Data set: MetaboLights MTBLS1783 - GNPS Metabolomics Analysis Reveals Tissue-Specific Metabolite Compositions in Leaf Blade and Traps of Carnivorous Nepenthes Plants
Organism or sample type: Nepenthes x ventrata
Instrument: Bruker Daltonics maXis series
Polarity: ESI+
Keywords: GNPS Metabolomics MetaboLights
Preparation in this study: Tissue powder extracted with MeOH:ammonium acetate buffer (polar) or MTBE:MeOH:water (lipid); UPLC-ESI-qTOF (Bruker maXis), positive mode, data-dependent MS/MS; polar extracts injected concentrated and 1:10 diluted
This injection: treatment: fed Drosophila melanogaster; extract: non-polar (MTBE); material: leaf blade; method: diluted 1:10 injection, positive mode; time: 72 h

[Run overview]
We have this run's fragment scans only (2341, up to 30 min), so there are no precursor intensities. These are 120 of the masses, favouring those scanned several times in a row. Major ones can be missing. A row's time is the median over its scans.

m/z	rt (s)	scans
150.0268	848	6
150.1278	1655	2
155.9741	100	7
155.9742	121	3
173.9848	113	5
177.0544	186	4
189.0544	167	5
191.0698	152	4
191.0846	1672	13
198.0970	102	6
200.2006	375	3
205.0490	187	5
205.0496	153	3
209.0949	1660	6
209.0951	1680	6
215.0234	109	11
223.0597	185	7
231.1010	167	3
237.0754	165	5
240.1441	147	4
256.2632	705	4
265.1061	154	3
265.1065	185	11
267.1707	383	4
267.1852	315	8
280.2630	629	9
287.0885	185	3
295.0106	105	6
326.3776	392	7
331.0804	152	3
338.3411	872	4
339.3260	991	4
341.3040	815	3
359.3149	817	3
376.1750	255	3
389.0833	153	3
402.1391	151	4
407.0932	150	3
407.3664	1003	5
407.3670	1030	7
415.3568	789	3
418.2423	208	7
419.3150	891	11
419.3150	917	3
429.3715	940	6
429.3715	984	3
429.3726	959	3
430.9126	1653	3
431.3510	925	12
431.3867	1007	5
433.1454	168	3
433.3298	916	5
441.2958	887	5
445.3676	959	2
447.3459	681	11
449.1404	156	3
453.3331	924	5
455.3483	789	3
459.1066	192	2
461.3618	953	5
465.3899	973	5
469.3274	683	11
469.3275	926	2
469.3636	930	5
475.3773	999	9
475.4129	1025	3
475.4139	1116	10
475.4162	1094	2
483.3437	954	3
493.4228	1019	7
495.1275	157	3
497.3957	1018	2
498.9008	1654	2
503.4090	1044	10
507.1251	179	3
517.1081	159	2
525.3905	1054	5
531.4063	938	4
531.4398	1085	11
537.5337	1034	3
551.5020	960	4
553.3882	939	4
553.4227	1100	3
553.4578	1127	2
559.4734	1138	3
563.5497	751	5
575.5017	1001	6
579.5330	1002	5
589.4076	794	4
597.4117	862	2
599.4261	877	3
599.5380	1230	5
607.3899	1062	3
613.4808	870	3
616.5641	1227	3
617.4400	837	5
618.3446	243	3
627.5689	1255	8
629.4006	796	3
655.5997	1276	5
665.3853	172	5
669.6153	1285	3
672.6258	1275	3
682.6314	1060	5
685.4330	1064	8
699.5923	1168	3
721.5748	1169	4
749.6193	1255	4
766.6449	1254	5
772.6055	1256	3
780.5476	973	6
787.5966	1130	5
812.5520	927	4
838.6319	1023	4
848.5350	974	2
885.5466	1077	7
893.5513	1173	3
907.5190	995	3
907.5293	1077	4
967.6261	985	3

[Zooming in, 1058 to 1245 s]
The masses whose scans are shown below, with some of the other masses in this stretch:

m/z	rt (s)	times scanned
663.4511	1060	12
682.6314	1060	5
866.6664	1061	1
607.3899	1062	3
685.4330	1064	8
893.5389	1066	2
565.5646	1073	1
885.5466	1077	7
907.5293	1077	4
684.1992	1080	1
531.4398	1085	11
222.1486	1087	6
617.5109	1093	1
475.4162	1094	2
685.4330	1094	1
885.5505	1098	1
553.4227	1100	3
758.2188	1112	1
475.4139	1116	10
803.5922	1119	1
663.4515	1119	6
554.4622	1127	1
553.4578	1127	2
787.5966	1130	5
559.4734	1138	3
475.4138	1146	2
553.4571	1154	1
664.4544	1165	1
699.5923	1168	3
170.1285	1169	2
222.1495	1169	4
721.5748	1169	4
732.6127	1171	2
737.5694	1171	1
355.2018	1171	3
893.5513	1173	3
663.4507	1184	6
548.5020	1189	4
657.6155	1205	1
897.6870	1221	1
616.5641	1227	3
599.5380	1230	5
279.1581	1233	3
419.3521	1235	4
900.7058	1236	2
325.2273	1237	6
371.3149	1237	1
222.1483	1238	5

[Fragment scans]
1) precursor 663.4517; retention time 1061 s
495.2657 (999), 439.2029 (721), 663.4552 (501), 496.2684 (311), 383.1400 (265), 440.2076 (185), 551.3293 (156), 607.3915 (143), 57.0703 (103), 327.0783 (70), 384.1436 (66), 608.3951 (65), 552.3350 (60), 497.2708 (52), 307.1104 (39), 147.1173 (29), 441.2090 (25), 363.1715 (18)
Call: Fragments: 495.2657 C30H40O4P+, 439.2029 C26H32O4P+, 383.1400 C22H24O4P+. Putatively Tris(2,4-di-tert-butylphenyl)phosphate (C42H63O4P, [M+H]+): CC(C)(C)c1ccc(OP(=O)(Oc2ccc(C(C)(C)C)cc2C(C)(C)C)Oc2ccc(C(C)(C)C)cc2C(C)(C)C)c(C(C)(C)C)c1. (Organic phosphoric acids and derivatives)

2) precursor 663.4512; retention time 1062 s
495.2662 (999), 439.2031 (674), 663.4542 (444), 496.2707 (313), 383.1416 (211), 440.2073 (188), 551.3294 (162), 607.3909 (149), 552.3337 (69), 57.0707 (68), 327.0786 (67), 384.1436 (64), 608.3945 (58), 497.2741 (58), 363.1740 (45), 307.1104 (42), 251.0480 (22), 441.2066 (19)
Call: Peaks explained: 495.2662 C30H40O4P+, 439.2031 C26H32O4P+. Putatively Tris(2,4-di-tert-butylphenyl)phosphate (C42H63O4P, [M+H]+): CC(C)(C)c1ccc(OP(=O)(Oc2ccc(C(C)(C)C)cc2C(C)(C)C)Oc2ccc(C(C)(C)C)cc2C(C)(C)C)c(C(C)(C)C)c1

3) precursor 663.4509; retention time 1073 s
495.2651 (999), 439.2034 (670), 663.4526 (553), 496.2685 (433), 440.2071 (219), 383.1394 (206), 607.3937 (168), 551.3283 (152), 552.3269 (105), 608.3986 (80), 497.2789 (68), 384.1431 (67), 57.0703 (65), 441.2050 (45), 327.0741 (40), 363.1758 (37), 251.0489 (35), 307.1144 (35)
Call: Fragment formulas: 495.2651 C30H40O4P+, 439.2034 C26H32O4P+, 383.1394 C22H24O4P+. Level 2: Tris(2,4-di-tert-butylphenyl)phosphate | C42H63O4P | [M+H]+ | CC(C)(C)c1ccc(OP(=O)(Oc2ccc(C(C)(C)C)cc2C(C)(C)C)Oc2ccc(C(C)(C)C)cc2C(C)(C)C)c(C(C)(C)C)c1. (Organic phosphoric acids and derivatives)

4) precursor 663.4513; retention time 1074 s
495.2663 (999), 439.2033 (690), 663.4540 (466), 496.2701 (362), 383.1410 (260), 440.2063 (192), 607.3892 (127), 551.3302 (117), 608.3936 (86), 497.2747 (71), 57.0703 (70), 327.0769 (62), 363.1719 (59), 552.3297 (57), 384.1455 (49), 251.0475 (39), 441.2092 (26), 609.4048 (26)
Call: C42H63O4P, seen as [M+H]+. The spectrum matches Tris(2,4-di-tert-butylphenyl)phosphate, CC(C)(C)c1ccc(OP(=O)(Oc2ccc(C(C)(C)C)cc2C(C)(C)C)Oc2ccc(C(C)(C)C)cc2C(C)(C)C)c(C(C)(C)C)c1 (MSI level 2). (Organic acids and derivatives / Organic phosphoric acids and derivatives)

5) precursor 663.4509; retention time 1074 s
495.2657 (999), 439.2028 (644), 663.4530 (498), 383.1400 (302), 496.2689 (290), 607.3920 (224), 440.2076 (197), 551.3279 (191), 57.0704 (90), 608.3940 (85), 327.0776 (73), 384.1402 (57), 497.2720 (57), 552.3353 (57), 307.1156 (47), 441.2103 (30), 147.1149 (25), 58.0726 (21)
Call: Assigned product ions: 607.3920 C38H56O4P+, 495.2657 C30H40O4P+, 439.2028 C26H32O4P+, 383.1400 C22H24O4P+. Putatively Tris(2,4-di-tert-butylphenyl)phosphate (C42H63O4P, [M+H]+): CC(C)(C)c1ccc(OP(=O)(Oc2ccc(C(C)(C)C)cc2C(C)(C)C)Oc2ccc(C(C)(C)C)cc2C(C)(C)C)c(C(C)(C)C)c1. Belongs to Organic acids and derivatives > Organic phosphoric acids and derivatives.

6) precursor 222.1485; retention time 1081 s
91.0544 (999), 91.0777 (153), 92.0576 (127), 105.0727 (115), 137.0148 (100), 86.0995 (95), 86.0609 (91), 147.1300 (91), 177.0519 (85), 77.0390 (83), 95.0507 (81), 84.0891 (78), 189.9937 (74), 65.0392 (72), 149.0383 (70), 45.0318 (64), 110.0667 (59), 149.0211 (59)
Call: Fragments: 91.0544 C7H7+, 77.0390 C6H5+. Ion formula C13H20NO2+; adduct and structure open. (p = 0.92)

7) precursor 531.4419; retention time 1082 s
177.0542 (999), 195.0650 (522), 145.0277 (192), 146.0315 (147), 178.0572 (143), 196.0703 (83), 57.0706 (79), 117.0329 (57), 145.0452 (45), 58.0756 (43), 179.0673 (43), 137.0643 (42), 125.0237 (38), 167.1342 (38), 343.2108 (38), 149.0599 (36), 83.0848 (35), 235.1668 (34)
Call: Assigned product ions: 195.0650 C10H11O4+, 177.0542 C10H9O3+. Ion formula C34H59O4+; adduct and structure open. (p = 0.99) Class: Cinnamic acids and derivatives.

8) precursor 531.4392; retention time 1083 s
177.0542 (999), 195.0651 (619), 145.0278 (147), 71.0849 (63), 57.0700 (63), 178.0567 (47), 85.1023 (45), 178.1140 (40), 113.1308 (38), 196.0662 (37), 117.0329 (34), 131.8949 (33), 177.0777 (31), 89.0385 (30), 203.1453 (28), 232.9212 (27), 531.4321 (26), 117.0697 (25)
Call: Fragments: 195.0651 C10H11O4+, 177.0542 C10H9O3+, 145.0278 C9H5O2+, 71.0849 C5H11+. Ion formula C34H59O4+; adduct and structure open. (p = 0.99) Class: Cinnamic acids and derivatives.

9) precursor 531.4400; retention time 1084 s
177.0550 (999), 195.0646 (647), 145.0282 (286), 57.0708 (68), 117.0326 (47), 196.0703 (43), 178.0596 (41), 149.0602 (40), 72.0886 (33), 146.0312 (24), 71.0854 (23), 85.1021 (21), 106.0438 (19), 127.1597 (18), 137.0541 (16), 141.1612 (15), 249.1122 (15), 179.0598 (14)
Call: Fragments: 195.0646 C10H11O4+, 177.0550 C10H9O3+, 145.0282 C9H5O2+, 117.0326 C8H5O+. Ion formula C34H59O4+; adduct and structure open. (p = 0.99) Class: Cinnamic acids and derivatives.

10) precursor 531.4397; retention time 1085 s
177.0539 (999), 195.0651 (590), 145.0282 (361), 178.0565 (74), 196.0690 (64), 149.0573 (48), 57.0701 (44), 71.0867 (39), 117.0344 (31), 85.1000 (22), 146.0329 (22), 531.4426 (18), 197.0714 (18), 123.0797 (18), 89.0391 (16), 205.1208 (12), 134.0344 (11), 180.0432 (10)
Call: Fragment formulas: 195.0651 C10H11O4+, 177.0539 C10H9O3+, 145.0282 C9H5O2+, 57.0701 C4H9+. Ion formula C34H59O4+; adduct and structure open. (p = 0.99)

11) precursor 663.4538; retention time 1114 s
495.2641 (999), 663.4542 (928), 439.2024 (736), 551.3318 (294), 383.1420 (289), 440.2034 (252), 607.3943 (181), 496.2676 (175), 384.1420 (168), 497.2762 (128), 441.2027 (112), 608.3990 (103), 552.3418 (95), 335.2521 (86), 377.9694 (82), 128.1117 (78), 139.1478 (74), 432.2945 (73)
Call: Fragment formulas: 495.2641 C30H40O4P+, 439.2024 C26H32O4P+, 139.1478 C10H19+. Ion formula C42H64O4P+; adduct and structure open. (p = 0.91). Class: Organic phosphoric acids and derivatives.
Candidates for C42H63O4P [M+H]+, with the chance of each:
  Tris(2,4-di-tert-butylphenyl)phosphate, CC(C)(C)c1ccc(OP(=O)(Oc2ccc(C(C)(C)C)cc2C(C)(C)C)Oc2ccc(C(C)(C)C)cc2C(C)(C)C)c(C(C)(C)C)c1 0.22
  not listed 0.78

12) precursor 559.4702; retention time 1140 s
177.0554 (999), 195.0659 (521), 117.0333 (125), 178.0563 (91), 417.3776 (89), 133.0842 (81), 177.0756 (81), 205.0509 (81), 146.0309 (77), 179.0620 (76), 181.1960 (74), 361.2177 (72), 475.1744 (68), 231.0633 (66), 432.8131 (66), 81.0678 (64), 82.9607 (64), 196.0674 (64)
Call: Best ion formula, uncertain: C36H63O4+. The call may need more than this one scan.

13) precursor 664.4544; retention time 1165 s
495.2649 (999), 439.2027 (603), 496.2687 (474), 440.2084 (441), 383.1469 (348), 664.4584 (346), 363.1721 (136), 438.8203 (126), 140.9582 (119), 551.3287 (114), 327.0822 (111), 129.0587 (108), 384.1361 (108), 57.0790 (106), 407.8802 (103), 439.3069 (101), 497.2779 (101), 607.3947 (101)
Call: Ion formula C42H64O4P+; adduct and structure open. What was isolated is the M+1 isotope of that ion.

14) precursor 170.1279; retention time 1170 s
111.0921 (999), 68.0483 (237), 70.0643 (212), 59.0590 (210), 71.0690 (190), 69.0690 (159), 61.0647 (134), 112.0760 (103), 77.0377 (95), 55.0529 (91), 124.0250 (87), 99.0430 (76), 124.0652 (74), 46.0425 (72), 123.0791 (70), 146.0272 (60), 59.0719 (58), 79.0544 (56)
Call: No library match. No confident formula. By mass alone: 112.0760 C6H10NO+, 111.0921 C6H11N2+, 79.0544 C6H7+, 61.0647 C3H9O+.

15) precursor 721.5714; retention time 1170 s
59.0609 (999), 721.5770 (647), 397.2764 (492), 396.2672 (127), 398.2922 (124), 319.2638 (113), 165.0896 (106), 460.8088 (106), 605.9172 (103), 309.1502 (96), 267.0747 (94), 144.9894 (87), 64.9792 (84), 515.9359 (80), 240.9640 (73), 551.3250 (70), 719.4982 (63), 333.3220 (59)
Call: Best ion formula, uncertain: C45H78NaO5+. This ion alone may not settle the call.

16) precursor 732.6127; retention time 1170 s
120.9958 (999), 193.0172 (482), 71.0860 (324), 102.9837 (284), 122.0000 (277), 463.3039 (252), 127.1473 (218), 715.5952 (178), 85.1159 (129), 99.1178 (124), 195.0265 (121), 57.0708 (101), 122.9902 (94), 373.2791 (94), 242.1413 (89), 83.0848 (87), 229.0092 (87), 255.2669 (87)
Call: Assigned ions: 463.3039 C27H43O6+, 71.0860 C5H11+. Best ion formula, uncertain: C45H82NO6+.

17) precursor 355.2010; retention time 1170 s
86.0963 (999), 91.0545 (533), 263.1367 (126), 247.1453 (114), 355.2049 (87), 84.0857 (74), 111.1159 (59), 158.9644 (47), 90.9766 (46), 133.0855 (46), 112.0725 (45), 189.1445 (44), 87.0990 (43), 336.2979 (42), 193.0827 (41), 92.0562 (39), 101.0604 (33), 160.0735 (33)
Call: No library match. Ranked ion formulas (unconfirmed): C21H27N2O3+, score 0.24. By mass alone: 91.0545 C7H7+, 86.0963 C5H12N+. Possible markers: 91.0545 (benzyl or tropylium), 86.0963 (leucine or isoleucine immonium).

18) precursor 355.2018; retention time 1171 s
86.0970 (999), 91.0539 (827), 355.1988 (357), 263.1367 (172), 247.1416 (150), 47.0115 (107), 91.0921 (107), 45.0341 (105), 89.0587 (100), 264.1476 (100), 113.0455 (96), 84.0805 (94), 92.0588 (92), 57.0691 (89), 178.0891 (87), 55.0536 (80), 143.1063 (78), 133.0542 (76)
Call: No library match. No confident formula. By mass alone: 143.1063 C8H15O2+, 91.0539 C7H7+, 84.0805 C5H10N+, 55.0536 C4H7+. Possible markers: 91.0539 (benzyl or tropylium).

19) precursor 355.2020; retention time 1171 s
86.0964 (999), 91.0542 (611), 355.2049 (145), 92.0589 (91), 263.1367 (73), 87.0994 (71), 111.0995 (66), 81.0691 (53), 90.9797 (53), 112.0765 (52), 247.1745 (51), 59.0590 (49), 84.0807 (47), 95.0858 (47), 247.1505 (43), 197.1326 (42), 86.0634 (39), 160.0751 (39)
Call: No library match. No confident formula. By mass alone: 91.0542 C7H7+, 86.0964 C5H12N+. Possible markers: 91.0542 (benzyl or tropylium), 86.0964 (leucine or isoleucine immonium).

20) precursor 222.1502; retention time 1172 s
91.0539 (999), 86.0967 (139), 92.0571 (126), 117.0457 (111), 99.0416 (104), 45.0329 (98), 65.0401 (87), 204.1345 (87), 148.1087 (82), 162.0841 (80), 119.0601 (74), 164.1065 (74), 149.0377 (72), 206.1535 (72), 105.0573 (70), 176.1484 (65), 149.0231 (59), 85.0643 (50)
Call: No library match. No confident formula. By mass alone: 164.1065 C10H14NO+, 91.0539 C7H7+, 86.0967 C5H12N+, 45.0329 C2H5O+. Possible markers: 91.0539 (benzyl or tropylium).

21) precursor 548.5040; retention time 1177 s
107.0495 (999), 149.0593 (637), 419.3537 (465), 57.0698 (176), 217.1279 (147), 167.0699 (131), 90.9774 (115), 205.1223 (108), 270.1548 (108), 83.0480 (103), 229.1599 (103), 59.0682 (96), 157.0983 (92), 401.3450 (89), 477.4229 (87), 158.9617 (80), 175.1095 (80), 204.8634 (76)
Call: Best ion formula, uncertain: C35H66NO3+. This scan alone may not settle the call. (p = 0.75).
Candidates for C35H62O3 [M+NH4]+, with the chance of each:
  Irganox 1076, CCCCCCCCCCCCCCCCCCOC(=O)CCc1cc(C(C)(C)C)c(O)c(C(C)(C)C)c1 0.22
  not listed 0.78

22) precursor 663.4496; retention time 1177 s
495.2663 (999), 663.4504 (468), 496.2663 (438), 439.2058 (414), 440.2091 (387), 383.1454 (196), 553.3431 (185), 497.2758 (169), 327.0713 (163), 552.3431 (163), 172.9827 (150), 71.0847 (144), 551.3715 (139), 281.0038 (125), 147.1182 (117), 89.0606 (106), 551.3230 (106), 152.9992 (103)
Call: Ion formula C42H64O4P+; adduct and structure open. This scan alone may not settle the call.

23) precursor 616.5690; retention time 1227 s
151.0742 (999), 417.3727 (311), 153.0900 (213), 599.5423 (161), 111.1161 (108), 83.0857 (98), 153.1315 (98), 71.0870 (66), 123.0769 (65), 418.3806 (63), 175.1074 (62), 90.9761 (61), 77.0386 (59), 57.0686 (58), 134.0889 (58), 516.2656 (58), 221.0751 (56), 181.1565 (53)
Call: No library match. No confident formula. Mass differences fit NH3 to 599.5423. By mass alone: 111.1161 C8H15+, 83.0857 C6H11+, 77.0386 C6H5+.

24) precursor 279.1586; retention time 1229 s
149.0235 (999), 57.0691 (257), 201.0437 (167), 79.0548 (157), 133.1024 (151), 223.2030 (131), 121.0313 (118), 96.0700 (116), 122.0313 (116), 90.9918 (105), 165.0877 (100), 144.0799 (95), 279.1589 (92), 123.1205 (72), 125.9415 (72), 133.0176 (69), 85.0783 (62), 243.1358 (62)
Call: Assigned product ions: 149.0235 C8H5O3+, 57.0691 C4H9+. Ion C16H23O4+, likely [M+H]+ of C16H22O4; structure open. (p = 0.91). Class: Benzene and substituted derivatives.
Candidates for C16H22O4 [M+H]+, with the chance of each:
  Dibutyl phthalate, CCCCOC(=O)c1ccccc1C(=O)OCCCC 0.39
  O=C1CCC2(CC1)OOC1(O2)C2CC3CC(C2)CC1C3 0.25
  Diisobutyl phthalate, CC(C)COC(=O)c1ccccc1C(=O)OCC(C)C 0.07
  Octyl hydrogen phthalate, CCCCCCCCOC(=O)c1ccccc1C(=O)O 0.04
  Butyl isobutyl phthalate, CCCCOC(=O)c1ccccc1C(=O)OCC(C)C 0.04
  not listed 0.21

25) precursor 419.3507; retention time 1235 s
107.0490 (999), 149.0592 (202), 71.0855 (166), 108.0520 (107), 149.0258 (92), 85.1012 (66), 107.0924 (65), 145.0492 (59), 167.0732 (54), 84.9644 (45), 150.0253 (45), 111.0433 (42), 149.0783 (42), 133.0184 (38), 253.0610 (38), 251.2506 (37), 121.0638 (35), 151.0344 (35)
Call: Ion C27H47O3+, likely [M+H]+ of C27H46O3; structure open. This scan alone may not settle the call. (p = 0.92).
Candidates for C27H46O3 [M+H]+, with the chance of each:
  octadecyl 3-(4-hydroxyphenyl)propanoate, CCCCCCCCCCCCCCCCCCOC(=O)CCc1ccc(O)cc1 0.30
  3-(4-octadecoxyphenyl)propanoic acid, CCCCCCCCCCCCCCCCCCOc1ccc(CCC(=O)O)cc1 0.03
  not listed 0.67

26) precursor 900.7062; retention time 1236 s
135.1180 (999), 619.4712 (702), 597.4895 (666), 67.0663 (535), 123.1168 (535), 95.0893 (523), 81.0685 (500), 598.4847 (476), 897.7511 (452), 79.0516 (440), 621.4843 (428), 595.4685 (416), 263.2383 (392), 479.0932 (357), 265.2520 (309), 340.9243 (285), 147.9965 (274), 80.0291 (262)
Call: Fragment formulas: 619.4712 C41H63O4+, 265.2520 C18H33O+, 123.1168 C9H15+. Best ion formula, uncertain: C58H94NO6+.

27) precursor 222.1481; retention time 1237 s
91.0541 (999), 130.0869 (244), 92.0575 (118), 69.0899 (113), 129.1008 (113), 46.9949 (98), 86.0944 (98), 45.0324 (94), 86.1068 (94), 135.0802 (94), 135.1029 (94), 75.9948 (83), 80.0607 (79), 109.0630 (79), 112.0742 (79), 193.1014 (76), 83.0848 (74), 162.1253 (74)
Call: Ion formula C13H20NO2+; adduct and structure open. (p = 0.99)

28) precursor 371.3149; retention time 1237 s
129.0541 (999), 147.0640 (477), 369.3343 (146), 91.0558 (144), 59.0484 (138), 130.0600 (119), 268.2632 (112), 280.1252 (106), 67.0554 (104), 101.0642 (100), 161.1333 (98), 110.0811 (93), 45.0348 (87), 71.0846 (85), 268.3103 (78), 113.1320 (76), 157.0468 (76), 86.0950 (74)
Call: Ion formula C22H43O4+; adduct and structure open. (p = 0.98)

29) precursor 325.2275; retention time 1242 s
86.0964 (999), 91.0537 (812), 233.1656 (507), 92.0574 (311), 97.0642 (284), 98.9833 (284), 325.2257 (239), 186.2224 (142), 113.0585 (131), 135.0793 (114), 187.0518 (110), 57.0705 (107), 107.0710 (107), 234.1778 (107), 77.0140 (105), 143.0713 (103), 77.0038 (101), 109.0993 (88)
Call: [M]+ of C21H29N2O, probably Denatonium, CC[N+](CC)(CC(=O)Nc1c(C)cccc1C)Cc1ccccc1. (p = 0.82).
Candidates for C21H29N2O [M]+, with the chance of each:
  Denatonium, CC[N+](CC)(CC(=O)Nc1c(C)cccc1C)Cc1ccccc1 0.82
  not listed 0.18

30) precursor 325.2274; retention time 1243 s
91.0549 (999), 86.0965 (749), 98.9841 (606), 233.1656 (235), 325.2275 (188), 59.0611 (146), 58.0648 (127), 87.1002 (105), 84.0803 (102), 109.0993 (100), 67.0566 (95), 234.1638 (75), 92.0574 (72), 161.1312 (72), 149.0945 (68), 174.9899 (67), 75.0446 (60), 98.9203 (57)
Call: [M]+ of C21H29N2O, probably Denatonium, CC[N+](CC)(CC(=O)Nc1c(C)cccc1C)Cc1ccccc1. This scan alone may not settle the call. (p = 0.72).
Candidates for C21H29N2O [M]+, with the chance of each:
  Denatonium, CC[N+](CC)(CC(=O)Nc1c(C)cccc1C)Cc1ccccc1 0.72
  not listed 0.28

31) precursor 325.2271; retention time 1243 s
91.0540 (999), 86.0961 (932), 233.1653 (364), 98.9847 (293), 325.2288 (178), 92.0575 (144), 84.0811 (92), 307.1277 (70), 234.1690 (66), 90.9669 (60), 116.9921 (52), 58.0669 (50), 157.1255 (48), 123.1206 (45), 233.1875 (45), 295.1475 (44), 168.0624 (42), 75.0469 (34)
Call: Assigned ions: 233.1653 C14H21N2O+, 91.0540 C7H7+, 86.0961 C5H12N+. [M]+ of C21H29N2O, probably Denatonium, CC[N+](CC)(CC(=O)Nc1c(C)cccc1C)Cc1ccccc1. (p = 0.89). Class: Carboxylic acids and derivatives.
Candidates for C21H29N2O [M]+, with the chance of each:
  Denatonium, CC[N+](CC)(CC(=O)Nc1c(C)cccc1C)Cc1ccccc1 0.89
  not listed 0.11

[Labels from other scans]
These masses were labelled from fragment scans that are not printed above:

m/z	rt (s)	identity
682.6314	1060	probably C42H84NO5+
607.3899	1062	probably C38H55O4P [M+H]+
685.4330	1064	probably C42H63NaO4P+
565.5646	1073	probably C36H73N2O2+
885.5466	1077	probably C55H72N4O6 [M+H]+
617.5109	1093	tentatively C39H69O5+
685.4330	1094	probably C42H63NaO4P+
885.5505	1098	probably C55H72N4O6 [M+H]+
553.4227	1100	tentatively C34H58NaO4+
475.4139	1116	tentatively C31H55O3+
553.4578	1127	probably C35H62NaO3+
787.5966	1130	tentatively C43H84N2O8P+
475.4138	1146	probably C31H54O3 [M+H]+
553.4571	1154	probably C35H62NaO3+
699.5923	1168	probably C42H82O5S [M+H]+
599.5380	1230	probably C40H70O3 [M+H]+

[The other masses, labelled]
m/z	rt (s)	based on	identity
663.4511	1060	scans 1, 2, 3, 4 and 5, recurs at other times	putatively Tris(2,4-di-tert-butylphenyl)phosphate, C42H63O4P [M+H]+, usually a lab contaminant (perhaps background, or a peak's tail)
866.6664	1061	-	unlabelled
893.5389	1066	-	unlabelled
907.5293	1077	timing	probably [M+Na]+ of the molecule that gives 885.5466 (C55H72N4O6)
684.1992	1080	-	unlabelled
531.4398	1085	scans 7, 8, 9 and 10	C34H59O4+
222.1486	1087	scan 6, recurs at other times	C13H20NO2+ (perhaps background, or a peak's tail)
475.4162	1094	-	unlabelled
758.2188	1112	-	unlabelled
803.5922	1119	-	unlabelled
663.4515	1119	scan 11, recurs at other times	C42H64O4P+ (perhaps background, or a peak's tail)
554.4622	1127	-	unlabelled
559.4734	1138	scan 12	tentatively C36H63O4+
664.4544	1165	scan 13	perhaps an isotope peak of C42H64O4P+
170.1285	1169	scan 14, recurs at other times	unlabelled (perhaps background, or a peak's tail)
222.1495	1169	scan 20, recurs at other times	unlabelled (perhaps background, or a peak's tail)
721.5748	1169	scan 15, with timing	tentatively C45H78NaO5+, though it may just be [M+Na]+ of the molecule that gives 699.5923 (C42H82O5S)
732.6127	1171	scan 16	tentatively C45H82NO6+
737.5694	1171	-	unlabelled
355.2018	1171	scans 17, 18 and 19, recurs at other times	unlabelled (perhaps background, or a peak's tail)
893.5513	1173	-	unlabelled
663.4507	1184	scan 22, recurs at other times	probably C42H64O4P+ (perhaps background, or a peak's tail)
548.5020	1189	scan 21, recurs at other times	tentatively C35H66NO3+ (perhaps background, or a peak's tail)
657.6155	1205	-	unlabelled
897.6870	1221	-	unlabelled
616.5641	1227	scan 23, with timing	probably [M+NH4]+ of the molecule that gives 599.5380 (C40H70O3)
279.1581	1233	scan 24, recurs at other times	probably C16H22O4 [M+H]+ (perhaps background, or a peak's tail)
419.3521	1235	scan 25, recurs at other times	probably C27H46O3 [M+H]+ (perhaps background, or a peak's tail)
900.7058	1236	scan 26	tentatively C58H94NO6+
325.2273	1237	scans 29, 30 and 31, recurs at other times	likely Denatonium, C21H29N2O [M]+, usually a lab contaminant (perhaps background, or a peak's tail)
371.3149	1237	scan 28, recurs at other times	C22H43O4+ (perhaps background, or a peak's tail)
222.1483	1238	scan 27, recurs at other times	C13H20NO2+ (perhaps background, or a peak's tail)

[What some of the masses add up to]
- At 1077 s, 2 masses probably come from one molecule, C55H72N4O6: 885.5466 [M+H]+ and 907.5293 [M+Na]+.
- At 1230 s, 2 masses probably come from one molecule, C40H70O3: 599.5380 [M+H]+ and 616.5641 [M+NH4]+.